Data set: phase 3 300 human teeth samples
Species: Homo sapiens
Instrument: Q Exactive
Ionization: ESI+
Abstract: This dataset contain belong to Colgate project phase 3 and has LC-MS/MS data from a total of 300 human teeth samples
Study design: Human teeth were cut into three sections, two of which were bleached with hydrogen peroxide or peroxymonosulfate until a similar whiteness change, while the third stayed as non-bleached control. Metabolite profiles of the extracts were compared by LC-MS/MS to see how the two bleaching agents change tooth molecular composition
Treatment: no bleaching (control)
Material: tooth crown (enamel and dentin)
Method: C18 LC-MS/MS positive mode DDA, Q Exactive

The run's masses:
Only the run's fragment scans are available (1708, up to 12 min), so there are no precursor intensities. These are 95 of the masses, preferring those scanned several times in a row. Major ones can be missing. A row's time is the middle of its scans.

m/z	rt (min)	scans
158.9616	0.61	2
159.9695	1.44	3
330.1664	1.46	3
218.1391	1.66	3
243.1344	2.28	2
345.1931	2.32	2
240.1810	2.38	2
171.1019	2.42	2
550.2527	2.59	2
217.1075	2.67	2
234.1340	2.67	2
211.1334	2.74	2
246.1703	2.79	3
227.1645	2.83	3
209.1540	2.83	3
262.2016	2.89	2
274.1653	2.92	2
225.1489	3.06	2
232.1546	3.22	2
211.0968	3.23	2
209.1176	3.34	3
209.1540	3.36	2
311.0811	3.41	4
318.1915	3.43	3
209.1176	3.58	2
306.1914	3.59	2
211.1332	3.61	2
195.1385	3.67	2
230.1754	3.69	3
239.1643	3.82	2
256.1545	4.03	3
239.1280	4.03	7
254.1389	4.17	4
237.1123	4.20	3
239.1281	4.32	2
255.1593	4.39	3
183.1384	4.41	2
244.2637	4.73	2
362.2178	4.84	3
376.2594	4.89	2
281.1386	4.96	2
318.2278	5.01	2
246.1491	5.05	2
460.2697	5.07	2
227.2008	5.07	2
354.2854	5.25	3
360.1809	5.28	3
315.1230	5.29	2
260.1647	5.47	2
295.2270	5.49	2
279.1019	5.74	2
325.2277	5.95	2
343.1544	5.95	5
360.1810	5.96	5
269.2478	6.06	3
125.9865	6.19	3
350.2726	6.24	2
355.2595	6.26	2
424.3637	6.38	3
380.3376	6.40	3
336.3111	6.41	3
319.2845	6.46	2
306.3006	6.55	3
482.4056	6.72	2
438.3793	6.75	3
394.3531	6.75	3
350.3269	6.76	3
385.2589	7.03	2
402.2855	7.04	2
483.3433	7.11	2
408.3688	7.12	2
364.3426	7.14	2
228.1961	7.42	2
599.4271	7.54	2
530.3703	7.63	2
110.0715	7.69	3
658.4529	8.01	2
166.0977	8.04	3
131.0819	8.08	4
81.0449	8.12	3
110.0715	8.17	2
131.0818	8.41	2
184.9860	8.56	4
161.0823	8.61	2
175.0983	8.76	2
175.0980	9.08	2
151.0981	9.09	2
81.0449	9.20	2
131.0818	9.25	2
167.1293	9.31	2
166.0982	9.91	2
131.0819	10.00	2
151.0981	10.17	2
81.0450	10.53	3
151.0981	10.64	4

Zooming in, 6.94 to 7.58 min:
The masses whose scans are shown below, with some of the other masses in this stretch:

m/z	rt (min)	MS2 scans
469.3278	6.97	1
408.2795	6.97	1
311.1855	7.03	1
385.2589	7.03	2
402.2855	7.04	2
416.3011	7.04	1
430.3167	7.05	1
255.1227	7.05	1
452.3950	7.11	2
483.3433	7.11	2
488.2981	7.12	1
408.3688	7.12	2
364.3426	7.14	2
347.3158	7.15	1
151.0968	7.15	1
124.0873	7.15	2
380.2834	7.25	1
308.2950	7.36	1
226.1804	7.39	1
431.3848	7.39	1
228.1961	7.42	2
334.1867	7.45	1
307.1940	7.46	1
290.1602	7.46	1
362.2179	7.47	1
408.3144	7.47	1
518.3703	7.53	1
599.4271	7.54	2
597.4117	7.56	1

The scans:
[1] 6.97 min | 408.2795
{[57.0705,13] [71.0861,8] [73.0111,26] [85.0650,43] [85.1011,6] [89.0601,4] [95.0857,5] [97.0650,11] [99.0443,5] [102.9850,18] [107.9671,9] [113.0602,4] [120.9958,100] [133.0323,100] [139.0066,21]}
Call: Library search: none. Candidate ion formulas, none certain: C20H42NO5S+ 0.15. Low-mass fragments fit 99.0443 C5H7O2+, 97.0650 C6H9O+, 85.1011 C6H13+, 85.0650 C5H9O+, 71.0861 C5H11+, 57.0705 C4H9+.

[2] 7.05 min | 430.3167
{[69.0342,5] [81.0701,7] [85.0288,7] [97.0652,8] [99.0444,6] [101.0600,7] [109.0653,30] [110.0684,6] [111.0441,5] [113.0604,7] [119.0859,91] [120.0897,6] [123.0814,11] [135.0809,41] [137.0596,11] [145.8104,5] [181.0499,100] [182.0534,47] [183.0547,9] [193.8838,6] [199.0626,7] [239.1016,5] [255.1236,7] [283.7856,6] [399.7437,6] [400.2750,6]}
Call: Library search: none. Formula: undetermined. Low-mass fragments fit 135.0809 C9H11O+, 123.0814 C8H11O+, 119.0859 C9H11+, 113.0604 C6H9O2+, 111.0441 C6H7O2+, 109.0653 C7H9O+, 101.0600 C5H9O2+, 99.0444 C5H7O2+, 97.0652 C6H9O+, 85.0288 C4H5O2+, 81.0701 C6H9+, 69.0342 C4H5O+.

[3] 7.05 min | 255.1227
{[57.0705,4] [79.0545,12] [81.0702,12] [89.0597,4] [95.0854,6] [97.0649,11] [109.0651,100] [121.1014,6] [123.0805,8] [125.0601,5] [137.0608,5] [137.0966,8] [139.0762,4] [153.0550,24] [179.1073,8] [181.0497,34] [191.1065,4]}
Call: Ion C13H19O5+, likely [M+H]+ of C13H18O5; structure open.
Peak assignments:
  191.1065 C12H15O2+ loss of CH2O2 + H2O
  181.0497 C9H9O4+ loss of C4H10O
  179.1073 C11H15O2+ loss of C2H4O3
  153.0550 C8H9O3+
  139.0762 C8H11O2+
  137.0966 C9H13O+
  137.0608 C8H9O2+
  125.0601 C7H9O2+
  123.0805 C8H11O+
  121.1014 C9H13+
  109.0651 C7H9O+
  97.0649 C6H9O+
  95.0854 C7H11+
  89.0597 C4H9O2+
  81.0702 C6H9+
  79.0545 C6H7+
  57.0705 C4H9+

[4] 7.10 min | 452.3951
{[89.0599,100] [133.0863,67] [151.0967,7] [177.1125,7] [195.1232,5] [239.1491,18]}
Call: Likely CCCCCCCCCCCCCCOCCOCCOCCOCCOCCO or a close isomer (C24H50O6, [M+NH4]+). Class: Organooxygen compounds.
Peak assignments:
  239.1491 C10H23O6+
  195.1232 C8H19O5+
  151.0967 C6H15O4+

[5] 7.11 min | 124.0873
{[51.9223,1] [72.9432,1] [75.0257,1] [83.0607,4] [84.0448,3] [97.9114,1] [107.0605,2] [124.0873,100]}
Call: The ion is C6H10N3+. This scan alone may not settle the call.

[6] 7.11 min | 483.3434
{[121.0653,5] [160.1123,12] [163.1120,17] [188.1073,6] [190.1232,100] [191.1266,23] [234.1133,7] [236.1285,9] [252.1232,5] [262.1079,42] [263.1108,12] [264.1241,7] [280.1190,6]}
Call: Ion formula probably C26H47N2O6+. Another ion of the same compound would help confirm this.
Peak assignments:
  264.1241 C14H18NO4+
  262.1079 C14H16NO4+
  252.1232 C13H18NO4+
  236.1285 C13H18NO3+
  234.1133 C13H16NO3+
  190.1232 C12H16NO+
  188.1073 C12H14NO+
  163.1120 C11H15O+
  160.1123 C11H14N+
  121.0653 C8H9O+

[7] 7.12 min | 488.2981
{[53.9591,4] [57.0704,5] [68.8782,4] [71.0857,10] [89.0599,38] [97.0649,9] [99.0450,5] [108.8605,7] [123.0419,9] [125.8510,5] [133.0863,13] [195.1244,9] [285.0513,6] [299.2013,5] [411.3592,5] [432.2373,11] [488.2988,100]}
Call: Ion formula probably C26H43NNaO6+.
Peak assignments:
  488.2988 C26H43NNaO6+ precursor
  432.2373 C22H35NNaO6+ loss of C4H8
  299.2013 C20H27O2+
  123.0419 C5H8NaO2+
  99.0450 C5H7O2+
  97.0649 C6H9O+
  71.0857 C5H11+
  57.0704 C4H9+

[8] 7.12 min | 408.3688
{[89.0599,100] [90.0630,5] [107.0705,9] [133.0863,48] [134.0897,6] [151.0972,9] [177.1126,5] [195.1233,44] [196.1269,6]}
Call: Tentatively 2-[2-[2-(2-tetradecoxyethoxy)ethoxy]ethoxy]ethanol, CCCCCCCCCCCCCCOCCOCCOCCOCCO or a related isomer (C22H46O5, [M+NH4]+). Class: Organooxygen compounds.
Peak assignments:
  195.1233 C8H19O5+
  151.0972 C6H15O4+
  107.0705 C4H11O3+

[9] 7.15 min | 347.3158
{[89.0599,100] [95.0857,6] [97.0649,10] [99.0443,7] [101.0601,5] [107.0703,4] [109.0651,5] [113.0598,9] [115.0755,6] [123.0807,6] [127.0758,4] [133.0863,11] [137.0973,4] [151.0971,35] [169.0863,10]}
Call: Tentatively 2-[2-(2-tetradecoxyethoxy)ethoxy]ethanol, CCCCCCCCCCCCCCOCCOCCOCCO or a related isomer (C20H42O4, [M+H]+). Class: Organooxygen compounds.
Peak assignments:
  151.0971 C6H15O4+
  137.0973 C9H13O+
  127.0758 C7H11O2+
  123.0807 C8H11O+
  115.0755 C6H11O2+
  113.0598 C6H9O2+
  109.0651 C7H9O+
  107.0703 C4H11O3+
  101.0601 C5H9O2+
  99.0443 C5H7O2+
  97.0649 C6H9O+
  95.0857 C7H11+

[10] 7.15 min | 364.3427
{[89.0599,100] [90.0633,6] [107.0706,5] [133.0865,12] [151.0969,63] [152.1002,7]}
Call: Elutes with scan 9, and together they fit one molecule, C20H42O4, as [M+H]+ there and [M+NH4]+ here. Tentatively 2-[2-(2-tetradecoxyethoxy)ethoxy]ethanol, CCCCCCCCCCCCCCOCCOCCOCCO or a related isomer (C20H42O4, [M+NH4]+). Class: Organooxygen compounds.
Peak assignments:
  151.0969 C6H15O4+
  107.0706 C4H11O3+

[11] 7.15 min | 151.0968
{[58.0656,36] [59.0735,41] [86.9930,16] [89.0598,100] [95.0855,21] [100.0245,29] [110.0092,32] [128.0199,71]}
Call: [M+H]+ of C6H14O4, probably Triethylene glycol, OCCOCCOCCO. Much of the strong signal is not assigned to this ion.

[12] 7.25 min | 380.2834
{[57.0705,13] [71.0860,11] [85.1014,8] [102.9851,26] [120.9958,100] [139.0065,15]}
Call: Ion C19H42NO4S+, likely [M+NH4]+ of C19H38O4S; structure open.
Peak assignments:
  139.0065 C3H7O4S+
  120.9958 C3H5O3S+
  102.9851 C3H3O2S+
  85.1014 C6H13+
  71.0860 C5H11+
  57.0705 C4H9+

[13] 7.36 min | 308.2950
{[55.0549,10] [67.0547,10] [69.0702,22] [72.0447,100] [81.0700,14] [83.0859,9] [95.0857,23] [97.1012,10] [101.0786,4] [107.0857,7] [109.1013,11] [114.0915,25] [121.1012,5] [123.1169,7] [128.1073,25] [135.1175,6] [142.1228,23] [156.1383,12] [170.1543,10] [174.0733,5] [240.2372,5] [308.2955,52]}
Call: A weak lead: FA 18:2 amide of dimethylamine, C20H37NO, [M+H]+.
Peak assignments:
  308.2955 C20H38NO+ precursor
  170.1543 C10H20NO+
  156.1383 C9H18NO+
  142.1228 C8H16NO+
  135.1175 C10H15+
  128.1073 C7H14NO+
  123.1169 C9H15+
  121.1012 C9H13+
  114.0915 C6H12NO+
  109.1013 C8H13+
  107.0857 C8H11+
  97.1012 C7H13+
  95.0857 C7H11+
  83.0859 C6H11+
  81.0700 C6H9+
  72.0447 C3H6NO+
  69.0702 C5H9+
  67.0547 C5H7+
  55.0549 C4H7+

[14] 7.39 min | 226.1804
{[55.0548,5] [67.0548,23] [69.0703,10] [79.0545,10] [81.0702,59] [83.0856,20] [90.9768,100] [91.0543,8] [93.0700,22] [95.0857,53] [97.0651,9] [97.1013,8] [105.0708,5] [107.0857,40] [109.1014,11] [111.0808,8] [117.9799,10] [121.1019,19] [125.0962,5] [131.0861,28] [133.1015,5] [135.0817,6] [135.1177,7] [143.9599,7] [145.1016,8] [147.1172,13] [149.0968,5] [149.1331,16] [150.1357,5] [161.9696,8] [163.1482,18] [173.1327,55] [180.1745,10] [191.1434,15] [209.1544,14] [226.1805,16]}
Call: The ion is C13H24NO2+.
Peak assignments:
  226.1805 C13H24NO2+ precursor
  209.1544 C13H21O2+ loss of NH3
  191.1434 C13H19O+ loss of H2O + NH3
  180.1745 C12H22N+ loss of CH2O2
  173.1327 C13H17+ loss of 2 H2O + NH3
  163.1482 C12H19+ loss of CH5NO2
  149.1331 C11H17+ loss of C2H7NO2
  149.0968 C10H13O+
  147.1172 C11H15+
  145.1016 C11H13+
  135.1177 C10H15+ loss of C3H9NO2
  133.1015 C10H13+
  131.0861 C10H11+
  125.0962 C8H13O+
  121.1019 C9H13+
  111.0808 C7H11O+
  109.1014 C8H13+
  107.0857 C8H11+
  105.0708 C8H9+
  97.1013 C7H13+
  97.0651 C6H9O+
  95.0857 C7H11+
  93.0700 C7H9+
  91.0543 C7H7+
  83.0856 C6H11+
  81.0702 C6H9+
  79.0545 C6H7+
  69.0703 C5H9+
  67.0548 C5H7+
  55.0548 C4H7+

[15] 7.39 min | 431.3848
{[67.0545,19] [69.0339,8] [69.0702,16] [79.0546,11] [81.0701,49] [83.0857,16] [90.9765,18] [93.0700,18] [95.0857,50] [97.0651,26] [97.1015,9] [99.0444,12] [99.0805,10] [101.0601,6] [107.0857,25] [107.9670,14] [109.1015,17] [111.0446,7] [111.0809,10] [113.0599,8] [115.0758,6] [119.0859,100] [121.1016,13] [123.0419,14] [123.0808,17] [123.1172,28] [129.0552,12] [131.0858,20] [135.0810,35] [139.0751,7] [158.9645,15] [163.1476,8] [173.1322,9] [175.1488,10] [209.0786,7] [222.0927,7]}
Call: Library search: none. Candidate ion formulas, none certain: C24H51N2O4+ 0.48. Low-mass fragments fit 173.1322 C13H17+, 135.0810 C9H11O+, 131.0858 C10H11+, 129.0552 C6H9O3+, 123.1172 C9H15+, 123.0808 C8H11O+, 121.1016 C9H13+, 119.0859 C9H11+, 115.0758 C6H11O2+, 113.0599 C6H9O2+, 111.0809 C7H11O+, 111.0446 C6H7O2+, 109.1015 C8H13+, 107.0857 C8H11+, 101.0601 C5H9O2+, 99.0805 C6H11O+, 99.0444 C5H7O2+, 97.1015 C7H13+, 97.0651 C6H9O+, 95.0857 C7H11+, 93.0700 C7H9+, 83.0857 C6H11+, 81.0701 C6H9+, 79.0546 C6H7+, 69.0702 C5H9+, 69.0339 C4H5O+, 67.0545 C5H7+.

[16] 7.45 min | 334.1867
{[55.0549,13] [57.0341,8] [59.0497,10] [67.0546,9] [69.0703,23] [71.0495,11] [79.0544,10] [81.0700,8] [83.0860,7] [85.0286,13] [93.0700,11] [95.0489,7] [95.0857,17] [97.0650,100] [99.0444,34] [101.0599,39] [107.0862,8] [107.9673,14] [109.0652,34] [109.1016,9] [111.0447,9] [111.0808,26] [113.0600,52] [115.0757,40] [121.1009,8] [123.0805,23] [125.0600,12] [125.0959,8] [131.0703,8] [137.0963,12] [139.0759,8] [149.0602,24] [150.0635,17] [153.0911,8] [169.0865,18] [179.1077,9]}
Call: Ion C15H28NO7+, likely [M+NH4]+ of C15H24O7; structure open.
Ranked candidates for C15H24O7 [M+NH4]+:
  CC1(C)OCC(C2OC(C)(C)OC2C2OC(C)(C)OC2=O)O1 0.11
  something else 0.89
Peak assignments:
  179.1077 C11H15O2+
  169.0865 C9H13O3+
  153.0911 C9H13O2+
  149.0602 C9H9O2+
  139.0759 C8H11O2+
  137.0963 C9H13O+
  131.0703 C6H11O3+
  125.0959 C8H13O+
  125.0600 C7H9O2+
  123.0805 C8H11O+
  121.1009 C9H13+
  115.0757 C6H11O2+
  113.0600 C6H9O2+
  111.0808 C7H11O+
  111.0447 C6H7O2+
  109.1016 C8H13+
  109.0652 C7H9O+
  107.0862 C8H11+
  101.0599 C5H9O2+
  99.0444 C5H7O2+
  97.0650 C6H9O+
  95.0857 C7H11+
  95.0489 C6H7O+
  93.0700 C7H9+
  85.0286 C4H5O2+
  83.0860 C6H11+
  81.0700 C6H9+
  79.0544 C6H7+
  71.0495 C4H7O+
  69.0703 C5H9+
  67.0546 C5H7+
  59.0497 C3H7O+
  57.0341 C3H5O+
  55.0549 C4H7+

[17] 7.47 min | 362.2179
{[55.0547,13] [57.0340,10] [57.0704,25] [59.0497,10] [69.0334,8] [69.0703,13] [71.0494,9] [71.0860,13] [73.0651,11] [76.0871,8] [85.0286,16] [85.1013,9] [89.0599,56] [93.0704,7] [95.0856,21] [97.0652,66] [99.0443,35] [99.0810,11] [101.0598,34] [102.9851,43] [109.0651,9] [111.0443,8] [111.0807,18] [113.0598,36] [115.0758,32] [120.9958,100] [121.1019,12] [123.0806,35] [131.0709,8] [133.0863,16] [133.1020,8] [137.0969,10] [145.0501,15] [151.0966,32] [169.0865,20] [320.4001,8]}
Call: Ion formula probably C17H32NO7+.
Peak assignments:
  169.0865 C9H13O3+
  151.0966 C6H15O4+
  145.0501 C6H9O4+
  137.0969 C9H13O+
  133.1020 C10H13+
  133.0863 C6H13O3+
  131.0709 C6H11O3+
  123.0806 C8H11O+
  121.1019 C9H13+
  115.0758 C6H11O2+
  113.0598 C6H9O2+
  111.0807 C7H11O+
  111.0443 C6H7O2+
  109.0651 C7H9O+
  101.0598 C5H9O2+
  99.0810 C6H11O+
  99.0443 C5H7O2+
  97.0652 C6H9O+
  95.0856 C7H11+
  93.0704 C7H9+
  89.0599 C4H9O2+
  85.1013 C6H13+
  85.0286 C4H5O2+
  73.0651 C4H9O+
  71.0860 C5H11+
  71.0494 C4H7O+
  69.0703 C5H9+
  69.0334 C4H5O+
  59.0497 C3H7O+
  57.0704 C4H9+
  57.0340 C3H5O+
  55.0547 C4H7+

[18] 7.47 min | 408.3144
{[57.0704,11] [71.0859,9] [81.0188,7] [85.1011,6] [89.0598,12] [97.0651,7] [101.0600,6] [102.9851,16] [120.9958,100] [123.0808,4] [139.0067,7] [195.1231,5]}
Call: Ion C21H46NO4S+, likely [M+NH4]+ of C21H42O4S; structure open.
Peak assignments:
  139.0067 C3H7O4S+
  123.0808 C8H11O+
  120.9958 C3H5O3S+
  102.9851 C3H3O2S+
  101.0600 C5H9O2+
  97.0651 C6H9O+
  85.1011 C6H13+
  71.0859 C5H11+
  57.0704 C4H9+

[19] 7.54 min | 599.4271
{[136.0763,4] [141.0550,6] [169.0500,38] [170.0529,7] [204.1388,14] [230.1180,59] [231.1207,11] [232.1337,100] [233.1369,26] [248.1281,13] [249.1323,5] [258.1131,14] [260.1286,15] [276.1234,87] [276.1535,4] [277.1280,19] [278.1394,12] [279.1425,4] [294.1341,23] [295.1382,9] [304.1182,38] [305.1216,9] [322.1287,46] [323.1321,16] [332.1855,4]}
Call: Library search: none. Formula: undetermined. Low-mass fragments fit 169.0500 C8H9O4+, 141.0550 C7H9O3+.

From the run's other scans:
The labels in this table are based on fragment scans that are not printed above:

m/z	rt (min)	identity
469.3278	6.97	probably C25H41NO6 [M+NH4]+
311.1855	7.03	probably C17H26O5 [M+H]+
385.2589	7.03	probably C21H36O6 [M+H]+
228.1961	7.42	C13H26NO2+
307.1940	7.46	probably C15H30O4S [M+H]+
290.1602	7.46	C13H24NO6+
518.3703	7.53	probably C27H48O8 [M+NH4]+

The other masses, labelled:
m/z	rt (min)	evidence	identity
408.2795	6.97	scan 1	unlabelled
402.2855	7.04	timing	probably [M+NH4]+ of the molecule that gives 385.2589 (C21H36O6)
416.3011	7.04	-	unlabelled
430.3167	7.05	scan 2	unlabelled
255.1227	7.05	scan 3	probably C13H18O5 [M+H]+
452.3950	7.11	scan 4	likely CCCCCCCCCCCCCCOCCOCCOCCOCCOCCO or an isomer, C24H50O6 [M+NH4]+, usually a lab contaminant
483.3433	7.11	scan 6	tentatively C26H47N2O6+
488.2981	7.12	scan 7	tentatively C26H43NNaO6+
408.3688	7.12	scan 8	tentatively 2-[2-[2-(2-tetradecoxyethoxy)ethoxy]ethoxy]ethanol or an isomer, C22H46O5 [M+NH4]+, usually a lab contaminant
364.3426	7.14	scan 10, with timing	probably [M+NH4]+ of the molecule that gives 347.3158 (tentatively 2-[2-(2-tetradecoxyethoxy)ethoxy]ethanol or an isomer), usually a lab contaminant
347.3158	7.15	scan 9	tentatively 2-[2-(2-tetradecoxyethoxy)ethoxy]ethanol or an isomer, C20H42O4 [M+H]+, usually a lab contaminant
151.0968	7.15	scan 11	likely Triethylene glycol, C6H14O4 [M+H]+ (the spectrum may be mixed), usually a lab contaminant
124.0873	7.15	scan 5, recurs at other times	probably C6H10N3+ (perhaps background, or a peak's tail)
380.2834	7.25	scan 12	probably C19H38O4S [M+NH4]+
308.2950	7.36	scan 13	tentatively FA 18:2 amide of dimethylamine, C20H37NO [M+H]+
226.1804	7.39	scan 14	C13H24NO2+
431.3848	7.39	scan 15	unlabelled
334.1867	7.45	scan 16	probably C15H24O7 [M+NH4]+
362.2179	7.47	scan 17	tentatively C17H32NO7+
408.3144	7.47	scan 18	probably C21H42O4S [M+NH4]+
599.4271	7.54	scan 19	unlabelled
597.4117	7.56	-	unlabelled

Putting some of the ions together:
- At 7.03 min, 2 masses probably come from one molecule, C21H36O6: 385.2589 [M+H]+ and 402.2855 [M+NH4]+.
- At 7.15 min, 2 masses probably come from one molecule, tentatively 2-[2-(2-tetradecoxyethoxy)ethoxy]ethanol or an isomer (C20H42O4), usually a lab contaminant: 347.3158 [M+H]+ and 364.3426 [M+NH4]+.